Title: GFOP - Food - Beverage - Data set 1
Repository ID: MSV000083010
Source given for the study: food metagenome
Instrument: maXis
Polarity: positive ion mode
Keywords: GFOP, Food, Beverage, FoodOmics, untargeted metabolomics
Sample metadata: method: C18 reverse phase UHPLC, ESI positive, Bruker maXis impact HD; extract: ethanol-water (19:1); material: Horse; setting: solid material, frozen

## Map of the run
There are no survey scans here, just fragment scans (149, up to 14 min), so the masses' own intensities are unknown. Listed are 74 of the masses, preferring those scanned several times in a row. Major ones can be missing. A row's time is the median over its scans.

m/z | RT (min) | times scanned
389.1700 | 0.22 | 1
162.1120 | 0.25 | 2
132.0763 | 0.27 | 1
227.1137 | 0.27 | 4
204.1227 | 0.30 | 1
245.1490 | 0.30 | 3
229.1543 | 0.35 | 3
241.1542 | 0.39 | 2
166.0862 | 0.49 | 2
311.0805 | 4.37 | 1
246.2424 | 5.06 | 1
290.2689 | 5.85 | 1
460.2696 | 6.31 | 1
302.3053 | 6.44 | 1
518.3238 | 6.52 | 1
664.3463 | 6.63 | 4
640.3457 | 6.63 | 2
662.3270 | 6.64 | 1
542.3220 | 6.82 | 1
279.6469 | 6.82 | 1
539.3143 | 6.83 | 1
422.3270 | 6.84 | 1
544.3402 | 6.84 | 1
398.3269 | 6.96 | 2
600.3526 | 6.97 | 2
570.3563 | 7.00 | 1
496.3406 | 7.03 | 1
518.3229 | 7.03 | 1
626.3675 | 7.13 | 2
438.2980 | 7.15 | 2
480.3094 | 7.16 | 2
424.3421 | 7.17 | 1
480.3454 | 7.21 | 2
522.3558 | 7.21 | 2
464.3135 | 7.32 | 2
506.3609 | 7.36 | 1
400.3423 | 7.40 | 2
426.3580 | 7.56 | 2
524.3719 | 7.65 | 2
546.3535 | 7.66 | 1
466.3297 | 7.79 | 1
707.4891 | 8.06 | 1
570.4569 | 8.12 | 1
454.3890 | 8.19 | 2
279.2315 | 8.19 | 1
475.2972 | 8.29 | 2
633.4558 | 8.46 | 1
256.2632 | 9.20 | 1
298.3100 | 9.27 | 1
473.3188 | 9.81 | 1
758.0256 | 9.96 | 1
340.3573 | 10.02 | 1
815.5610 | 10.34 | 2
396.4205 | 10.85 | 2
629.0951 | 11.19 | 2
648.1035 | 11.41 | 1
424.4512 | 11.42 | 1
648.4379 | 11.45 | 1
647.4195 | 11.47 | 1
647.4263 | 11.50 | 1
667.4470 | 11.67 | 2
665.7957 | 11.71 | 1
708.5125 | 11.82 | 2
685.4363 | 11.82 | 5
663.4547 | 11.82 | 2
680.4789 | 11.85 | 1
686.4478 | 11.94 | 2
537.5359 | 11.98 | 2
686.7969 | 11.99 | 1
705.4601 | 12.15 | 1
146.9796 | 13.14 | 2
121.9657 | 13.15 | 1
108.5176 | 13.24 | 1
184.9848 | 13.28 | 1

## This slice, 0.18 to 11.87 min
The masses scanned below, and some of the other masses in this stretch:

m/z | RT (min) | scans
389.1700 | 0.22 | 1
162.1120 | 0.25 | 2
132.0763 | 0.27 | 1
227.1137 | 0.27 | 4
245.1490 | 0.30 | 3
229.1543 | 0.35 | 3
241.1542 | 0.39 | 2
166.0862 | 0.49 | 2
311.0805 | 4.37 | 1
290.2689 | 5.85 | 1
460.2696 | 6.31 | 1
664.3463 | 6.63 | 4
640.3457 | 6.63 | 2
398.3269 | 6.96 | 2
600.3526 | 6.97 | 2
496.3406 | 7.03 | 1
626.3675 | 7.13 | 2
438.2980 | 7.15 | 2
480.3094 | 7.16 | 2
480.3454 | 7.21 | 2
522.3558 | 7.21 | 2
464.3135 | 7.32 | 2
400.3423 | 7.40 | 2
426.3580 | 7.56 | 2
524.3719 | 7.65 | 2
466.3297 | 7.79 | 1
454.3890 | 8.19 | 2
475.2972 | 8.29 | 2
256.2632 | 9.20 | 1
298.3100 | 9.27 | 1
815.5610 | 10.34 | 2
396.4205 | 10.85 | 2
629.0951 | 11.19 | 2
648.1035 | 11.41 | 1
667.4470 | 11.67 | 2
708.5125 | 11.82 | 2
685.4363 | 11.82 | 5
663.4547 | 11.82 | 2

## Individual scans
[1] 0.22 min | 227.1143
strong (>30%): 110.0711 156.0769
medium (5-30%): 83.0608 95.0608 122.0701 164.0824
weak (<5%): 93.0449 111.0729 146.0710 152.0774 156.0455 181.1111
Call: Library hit: Carnosine; C9H14N4O3; [M+H]+; NCCC(O)=NC(Cc1cnc[nH]1)C(=O)O.
Peak formulas, by exact mass: 164.0824 = C8H10N3O+; 156.0769 = C6H10N3O2+; 146.0710 = C8H8N3+; 122.0701 = C6H8N3+; 110.0711 = C5H8N3+ histidine immonium; 95.0608 = C5H7N2+; 93.0449 = C5H5N2+; 83.0608 = C4H7N2+ (piece *Cc1cnc[nH]1)

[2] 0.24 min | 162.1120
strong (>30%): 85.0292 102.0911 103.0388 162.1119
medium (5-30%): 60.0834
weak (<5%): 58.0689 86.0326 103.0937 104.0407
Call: The ion is C7H16NO3+. (p = 1.00).
Peak formulas, by exact mass: 162.1119 = precursor; 103.0388 = C4H7O3+; 102.0911 = C5H12NO+; 85.0292 = C4H5O2+

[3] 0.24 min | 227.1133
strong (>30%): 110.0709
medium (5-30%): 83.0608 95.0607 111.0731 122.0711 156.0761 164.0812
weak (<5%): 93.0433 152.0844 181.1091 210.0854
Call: [M+H]+ of Carnosine (C9H14N4O3); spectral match. NCCC(O)=NC(Cc1cnc[nH]1)C(=O)O.
Peak formulas, by exact mass: 164.0812 = C8H10N3O+; 156.0761 = C6H10N3O2+; 122.0711 = C6H8N3+; 110.0709 = C5H8N3+ histidine immonium; 95.0607 = C5H7N2+; 83.0608 = C4H7N2+ (piece *Cc1cnc[nH]1)

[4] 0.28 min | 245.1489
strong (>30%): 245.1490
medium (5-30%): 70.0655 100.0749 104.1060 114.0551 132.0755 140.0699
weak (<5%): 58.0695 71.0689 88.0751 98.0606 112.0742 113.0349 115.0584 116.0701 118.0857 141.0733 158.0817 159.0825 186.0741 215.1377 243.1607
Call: C11H21N2O4+; most likely C11H21N2O4 as [M]+. No structure assigned. (p = 0.91).
Peak formulas, by exact mass: 245.1490 = precursor; 215.1377 = C10H19N2O3+; 158.0817 = C7H12NO3+; 140.0699 = C7H10NO2+; 116.0701 = C5H10NO2+; 114.0551 = C5H8NO2+; 113.0349 = C4H5N2O2+; 104.1060 = C5H14NO+; 100.0749 = C5H10NO+; 98.0606 = C5H8NO+; 88.0751 = C4H10NO+; 70.0655 = C4H8N+
Chance of each structure for C11H21N2O4 [M]+: C[N+](C)(C)C(CO)C(=O)N1CCCC1C(=O)O (in silico), p=18%; other, p=82%

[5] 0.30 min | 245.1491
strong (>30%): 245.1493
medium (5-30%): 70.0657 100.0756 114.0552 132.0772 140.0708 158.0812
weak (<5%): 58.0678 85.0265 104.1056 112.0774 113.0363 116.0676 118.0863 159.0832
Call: C11H21N2O4+; most likely C11H21N2O4 as [M]+. No structure assigned. (p = 0.90).
Peak formulas, by exact mass: 245.1493 = precursor; 158.0812 = C7H12NO3+; 140.0708 = C7H10NO2+; 118.0863 = C5H12NO2+; 114.0552 = C5H8NO2+; 100.0756 = C5H10NO+; 70.0657 = C4H8N+
Chance of each structure for C11H21N2O4 [M]+: C[N+](C)(C)C(CO)C(=O)N1CCCC1C(=O)O (in silico), p=18%; other, p=82%

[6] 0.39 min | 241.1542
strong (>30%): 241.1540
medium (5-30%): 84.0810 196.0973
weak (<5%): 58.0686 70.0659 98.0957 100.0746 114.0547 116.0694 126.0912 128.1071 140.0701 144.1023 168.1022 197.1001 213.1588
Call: The ion is C12H21N2O3+. (p = 0.95).
Peak formulas, by exact mass: 241.1540 = precursor; 213.1588 = C11H21N2O2+; 196.0973 = C10H14NO3+; 168.1022 = C9H14NO2+; 144.1023 = C7H14NO2+; 140.0701 = C7H10NO2+; 128.1071 = C7H14NO+; 126.0912 = C7H12NO+; 116.0694 = C5H10NO2+; 114.0547 = C5H8NO2+; 100.0746 = C5H10NO+; 98.0957 = C6H12N+; 84.0810 = C5H10N+; 70.0659 = C4H8N+

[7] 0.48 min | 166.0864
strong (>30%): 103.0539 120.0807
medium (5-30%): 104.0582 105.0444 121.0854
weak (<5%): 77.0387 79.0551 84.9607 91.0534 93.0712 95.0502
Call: [M+H]+ of Phenylalanine (C9H11NO2); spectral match. NC(Cc1ccccc1)C(=O)O.
Peak formulas, by exact mass: 120.0807 = C8H10N+ phenylalanine immonium; 103.0539 = C8H7+; 91.0534 = C7H7+ benzyl/tropylium

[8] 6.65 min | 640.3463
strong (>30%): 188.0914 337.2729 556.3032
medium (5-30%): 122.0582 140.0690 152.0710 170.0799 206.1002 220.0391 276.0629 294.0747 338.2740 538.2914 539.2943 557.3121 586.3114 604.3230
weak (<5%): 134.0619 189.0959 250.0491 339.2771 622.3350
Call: C29H55NO12P+; most likely C29H54NO12P as [M+H]+. No structure assigned. (p = 0.98).
Peak formulas, by exact mass: 604.3230 = C29H51NO10P+; 586.3114 = C29H49NO9P+; 557.3121 = C28H48NO8P+•; 556.3032 = C28H47NO8P+; 538.2914 = C28H45NO7P+; 337.2729 = C21H37O3+; 294.0747 = C17H12NO4+; 276.0629 = C10H15NO6P+; 250.0491 = C15H8NO3+; 188.0914 = C8H14NO4+; 170.0799 = C8H12NO3+; 152.0710 = C8H10NO2+
Chance of each structure for C29H54NO12P [M+H]+: CCCCCC=CCC=CCCCCCCCC(=O)OCC(O)COP(=O)(O)OCCNCC1(O)OCC(O)C(O)C1O, p=44%; CCCCCC=CCC=CCCCCCCCC(=O)OC(CO)COP(=O)(O)OCCNCC1(O)OCC(O)C(O)C1O, p=27%; Hexosyl LPE 18:2, CCCCCC=CCC=CCCCCCCCC(=O)OC(CO)COP(=O)(O)OCCNC1OC(CO)C(O)C(O)C1O, p=6%; other, p=23%

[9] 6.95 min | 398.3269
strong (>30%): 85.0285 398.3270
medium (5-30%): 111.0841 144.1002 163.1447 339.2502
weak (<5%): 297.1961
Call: Level 3: CAR 16:1 | C23H43NO4 | [M+H]+.
Peak formulas, by exact mass: 398.3270 = precursor; 85.0285 = C4H5O2+

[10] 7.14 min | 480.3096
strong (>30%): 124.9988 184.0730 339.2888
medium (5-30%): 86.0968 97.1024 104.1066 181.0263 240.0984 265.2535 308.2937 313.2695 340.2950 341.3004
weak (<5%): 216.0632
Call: The ion is C23H47NO7P+. (p = 1.00).
Peak formulas, by exact mass: 339.2888 = C21H39O3+; 308.2937 = C20H38NO+; 240.0984 = C8H19NO5P+; 184.0730 = C5H15NO4P+; 181.0263 = C5H10O5P+; 124.9988 = C2H6O4P+; 104.1066 = C5H14NO+; 86.0968 = C5H12N+

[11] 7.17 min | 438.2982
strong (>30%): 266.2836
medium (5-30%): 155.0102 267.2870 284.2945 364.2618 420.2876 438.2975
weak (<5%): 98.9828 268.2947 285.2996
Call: C21H44NO6P, seen as [M+H]+: LPE O-16:1.
Peak formulas, by exact mass: 438.2975 = precursor; 420.2876 = C21H43NO5P+; 364.2618 = C18H39NO4P+; 284.2945 = C18H38NO+; 266.2836 = C18H36N+; 155.0102 = C3H8O5P+

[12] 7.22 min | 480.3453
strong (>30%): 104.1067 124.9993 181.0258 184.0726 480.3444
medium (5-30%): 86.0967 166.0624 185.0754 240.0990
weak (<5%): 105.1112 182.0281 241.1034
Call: The ion is C24H51NO6P+. (p = 1.00). Class: Glycerophospholipids.
Peak formulas, by exact mass: 480.3444 = precursor; 240.0990 = C8H19NO5P+; 184.0726 = C5H15NO4P+; 181.0258 = C5H10O5P+; 166.0624 = C5H13NO3P+; 124.9993 = C2H6O4P+; 104.1067 = C5H14NO+; 86.0967 = C5H12N+

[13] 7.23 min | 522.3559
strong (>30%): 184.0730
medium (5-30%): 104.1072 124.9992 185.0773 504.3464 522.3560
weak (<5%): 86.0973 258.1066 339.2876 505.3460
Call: Level 3: LPC 18:1 | C26H52NO7P | [M+H]+.
Peak formulas, by exact mass: 522.3560 = precursor; 339.2876 = C21H39O3+; 184.0730 = C5H15NO4P+; 124.9992 = C2H6O4P+; 104.1072 = C5H14NO+

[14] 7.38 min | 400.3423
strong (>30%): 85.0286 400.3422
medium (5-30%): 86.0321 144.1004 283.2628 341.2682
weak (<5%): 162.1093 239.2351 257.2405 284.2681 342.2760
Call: [M+H]+ of CAR 16:0, C23H45NO4 (rule-based lipid annotation).
Peak formulas, by exact mass: 400.3422 = precursor; 341.2682 = C20H37O4+; 283.2628 = C18H35O2+; 239.2351 = C16H31O+; 85.0286 = C4H5O2+

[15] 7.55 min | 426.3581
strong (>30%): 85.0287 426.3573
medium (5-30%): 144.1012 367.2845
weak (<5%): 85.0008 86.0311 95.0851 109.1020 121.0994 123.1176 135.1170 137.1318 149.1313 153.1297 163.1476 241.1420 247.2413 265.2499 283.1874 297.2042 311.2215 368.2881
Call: [M+H]+ of CAR 18:1, C25H47NO4; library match, given at the level the spectrum supports.
Peak formulas, by exact mass: 426.3573 = precursor; 367.2845 = C22H39O4+; 311.2215 = C18H31O4+; 247.2413 = C18H31+; 241.1420 = C13H21O4+; 144.1012 = C7H14NO2+; 135.1170 = C10H15+; 95.0851 = C7H11+; 85.0287 = C4H5O2+

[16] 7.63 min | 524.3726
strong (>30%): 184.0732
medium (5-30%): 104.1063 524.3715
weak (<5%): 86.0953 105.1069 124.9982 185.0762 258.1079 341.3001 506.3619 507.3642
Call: [M+H]+ of LPC 18:0, C26H54NO7P (rule-based lipid annotation).
Peak formulas, by exact mass: 524.3715 = precursor; 184.0732 = C5H15NO4P+; 104.1063 = C5H14NO+

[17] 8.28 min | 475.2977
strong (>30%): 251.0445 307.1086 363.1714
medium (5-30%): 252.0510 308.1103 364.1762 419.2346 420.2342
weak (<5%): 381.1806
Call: C28H44O4P+; most likely C28H43O4P as [M+H]+. No structure assigned. (p = 0.90).
Peak formulas, by exact mass: 419.2346 = C24H36O4P+; 363.1714 = C20H28O4P+; 307.1086 = C16H20O4P+

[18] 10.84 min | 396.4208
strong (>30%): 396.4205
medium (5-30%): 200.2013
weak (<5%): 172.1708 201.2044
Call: The ion is C26H54NO+. (p = 0.97).
Peak formulas, by exact mass: 396.4205 = precursor; 200.2013 = C12H26NO+
Chance of each structure for C26H53NO [M+H]+: N-tetradecyldodecanamide, CCCCCCCCCCCCCCNC(=O)CCCCCCCCCCC, p=43%; N-butyl-N-(3,6-diethyl-3,6-dimethyloctan-4-yl)octanamide, CCCCCCCC(=O)N(CCCC)C(CC(C)(CC)CC)C(C)(CC)CC, p=9%; N-decyl-N-(3,6-diethyl-3,6-dimethyloctan-4-yl)acetamide, CCCCCCCCCCN(C(C)=O)C(CC(C)(CC)CC)C(C)(CC)CC, p=6%; other, p=42%

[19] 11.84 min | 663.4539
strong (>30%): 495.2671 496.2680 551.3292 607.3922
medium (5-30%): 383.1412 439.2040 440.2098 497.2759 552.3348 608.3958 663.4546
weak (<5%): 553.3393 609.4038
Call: Tris(2,4-di-tert-butylphenyl)phosphate, C42H63O4P, [M+H]+, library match (level 2). SMILES CC(C)(C)c1ccc(OP(=O)(Oc2ccc(C(C)(C)C)cc2C(C)(C)C)Oc2ccc(C(C)(C)C)cc2C(C)(C)C)c(C(C)(C)C)c1.
Peak formulas, by exact mass: 663.4546 = precursor; 609.4038 = C38H58O4P+; 607.3922 = C38H56O4P+; 551.3292 = C34H48O4P+; 439.2040 = C26H32O4P+; 383.1412 = C22H24O4P+

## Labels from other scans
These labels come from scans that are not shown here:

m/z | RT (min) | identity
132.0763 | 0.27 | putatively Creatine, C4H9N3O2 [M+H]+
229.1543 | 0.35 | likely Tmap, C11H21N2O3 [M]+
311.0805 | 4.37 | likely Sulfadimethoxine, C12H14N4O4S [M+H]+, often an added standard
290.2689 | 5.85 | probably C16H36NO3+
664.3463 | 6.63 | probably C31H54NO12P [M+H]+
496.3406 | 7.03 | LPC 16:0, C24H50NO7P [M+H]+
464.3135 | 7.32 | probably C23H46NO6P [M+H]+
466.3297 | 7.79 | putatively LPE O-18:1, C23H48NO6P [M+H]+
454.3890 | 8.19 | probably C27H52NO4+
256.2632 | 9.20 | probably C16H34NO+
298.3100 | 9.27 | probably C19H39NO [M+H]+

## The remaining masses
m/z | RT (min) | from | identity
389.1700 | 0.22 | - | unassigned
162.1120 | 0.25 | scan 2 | C7H16NO3+
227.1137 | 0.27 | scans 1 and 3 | putatively Carnosine, C9H14N4O3 [M+H]+
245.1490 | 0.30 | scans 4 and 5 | probably C11H21N2O4 [M]+
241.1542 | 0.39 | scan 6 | C12H21N2O3+
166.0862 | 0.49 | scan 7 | putatively Phenylalanine, C9H11NO2 [M+H]+
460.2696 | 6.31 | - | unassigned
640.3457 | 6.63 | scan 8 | probably C29H54NO12P [M+H]+
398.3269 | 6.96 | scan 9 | CAR 16:1, C23H43NO4 [M+H]+
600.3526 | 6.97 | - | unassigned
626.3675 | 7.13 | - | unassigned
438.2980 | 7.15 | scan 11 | putatively LPE O-16:1, C21H44NO6P [M+H]+
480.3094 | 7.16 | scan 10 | C23H47NO7P+
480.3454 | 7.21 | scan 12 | C24H51NO6P+
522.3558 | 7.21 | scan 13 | LPC 18:1, C26H52NO7P [M+H]+
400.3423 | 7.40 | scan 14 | CAR 16:0, C23H45NO4 [M+H]+
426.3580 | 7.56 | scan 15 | putatively CAR 18:1, C25H47NO4 [M+H]+
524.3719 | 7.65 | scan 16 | LPC 18:0, C26H54NO7P [M+H]+
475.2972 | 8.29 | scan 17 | probably C28H43O4P [M+H]+
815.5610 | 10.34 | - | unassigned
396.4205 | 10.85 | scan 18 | C26H54NO+
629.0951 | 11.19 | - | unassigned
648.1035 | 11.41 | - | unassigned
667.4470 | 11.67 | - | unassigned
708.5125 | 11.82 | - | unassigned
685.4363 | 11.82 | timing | probably [M+Na]+ of the molecule that gives 663.4547 (putatively Tris(2,4-di-tert-butylphenyl)phosphate), usually a lab contaminant
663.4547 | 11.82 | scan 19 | putatively Tris(2,4-di-tert-butylphenyl)phosphate, C42H63O4P [M+H]+, usually a lab contaminant

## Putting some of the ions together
- At 11.82 min, 2 masses probably come from one molecule, putatively Tris(2,4-di-tert-butylphenyl)phosphate (C42H63O4P), usually a lab contaminant: 663.4547 [M+H]+ and 685.4363 [M+Na]+.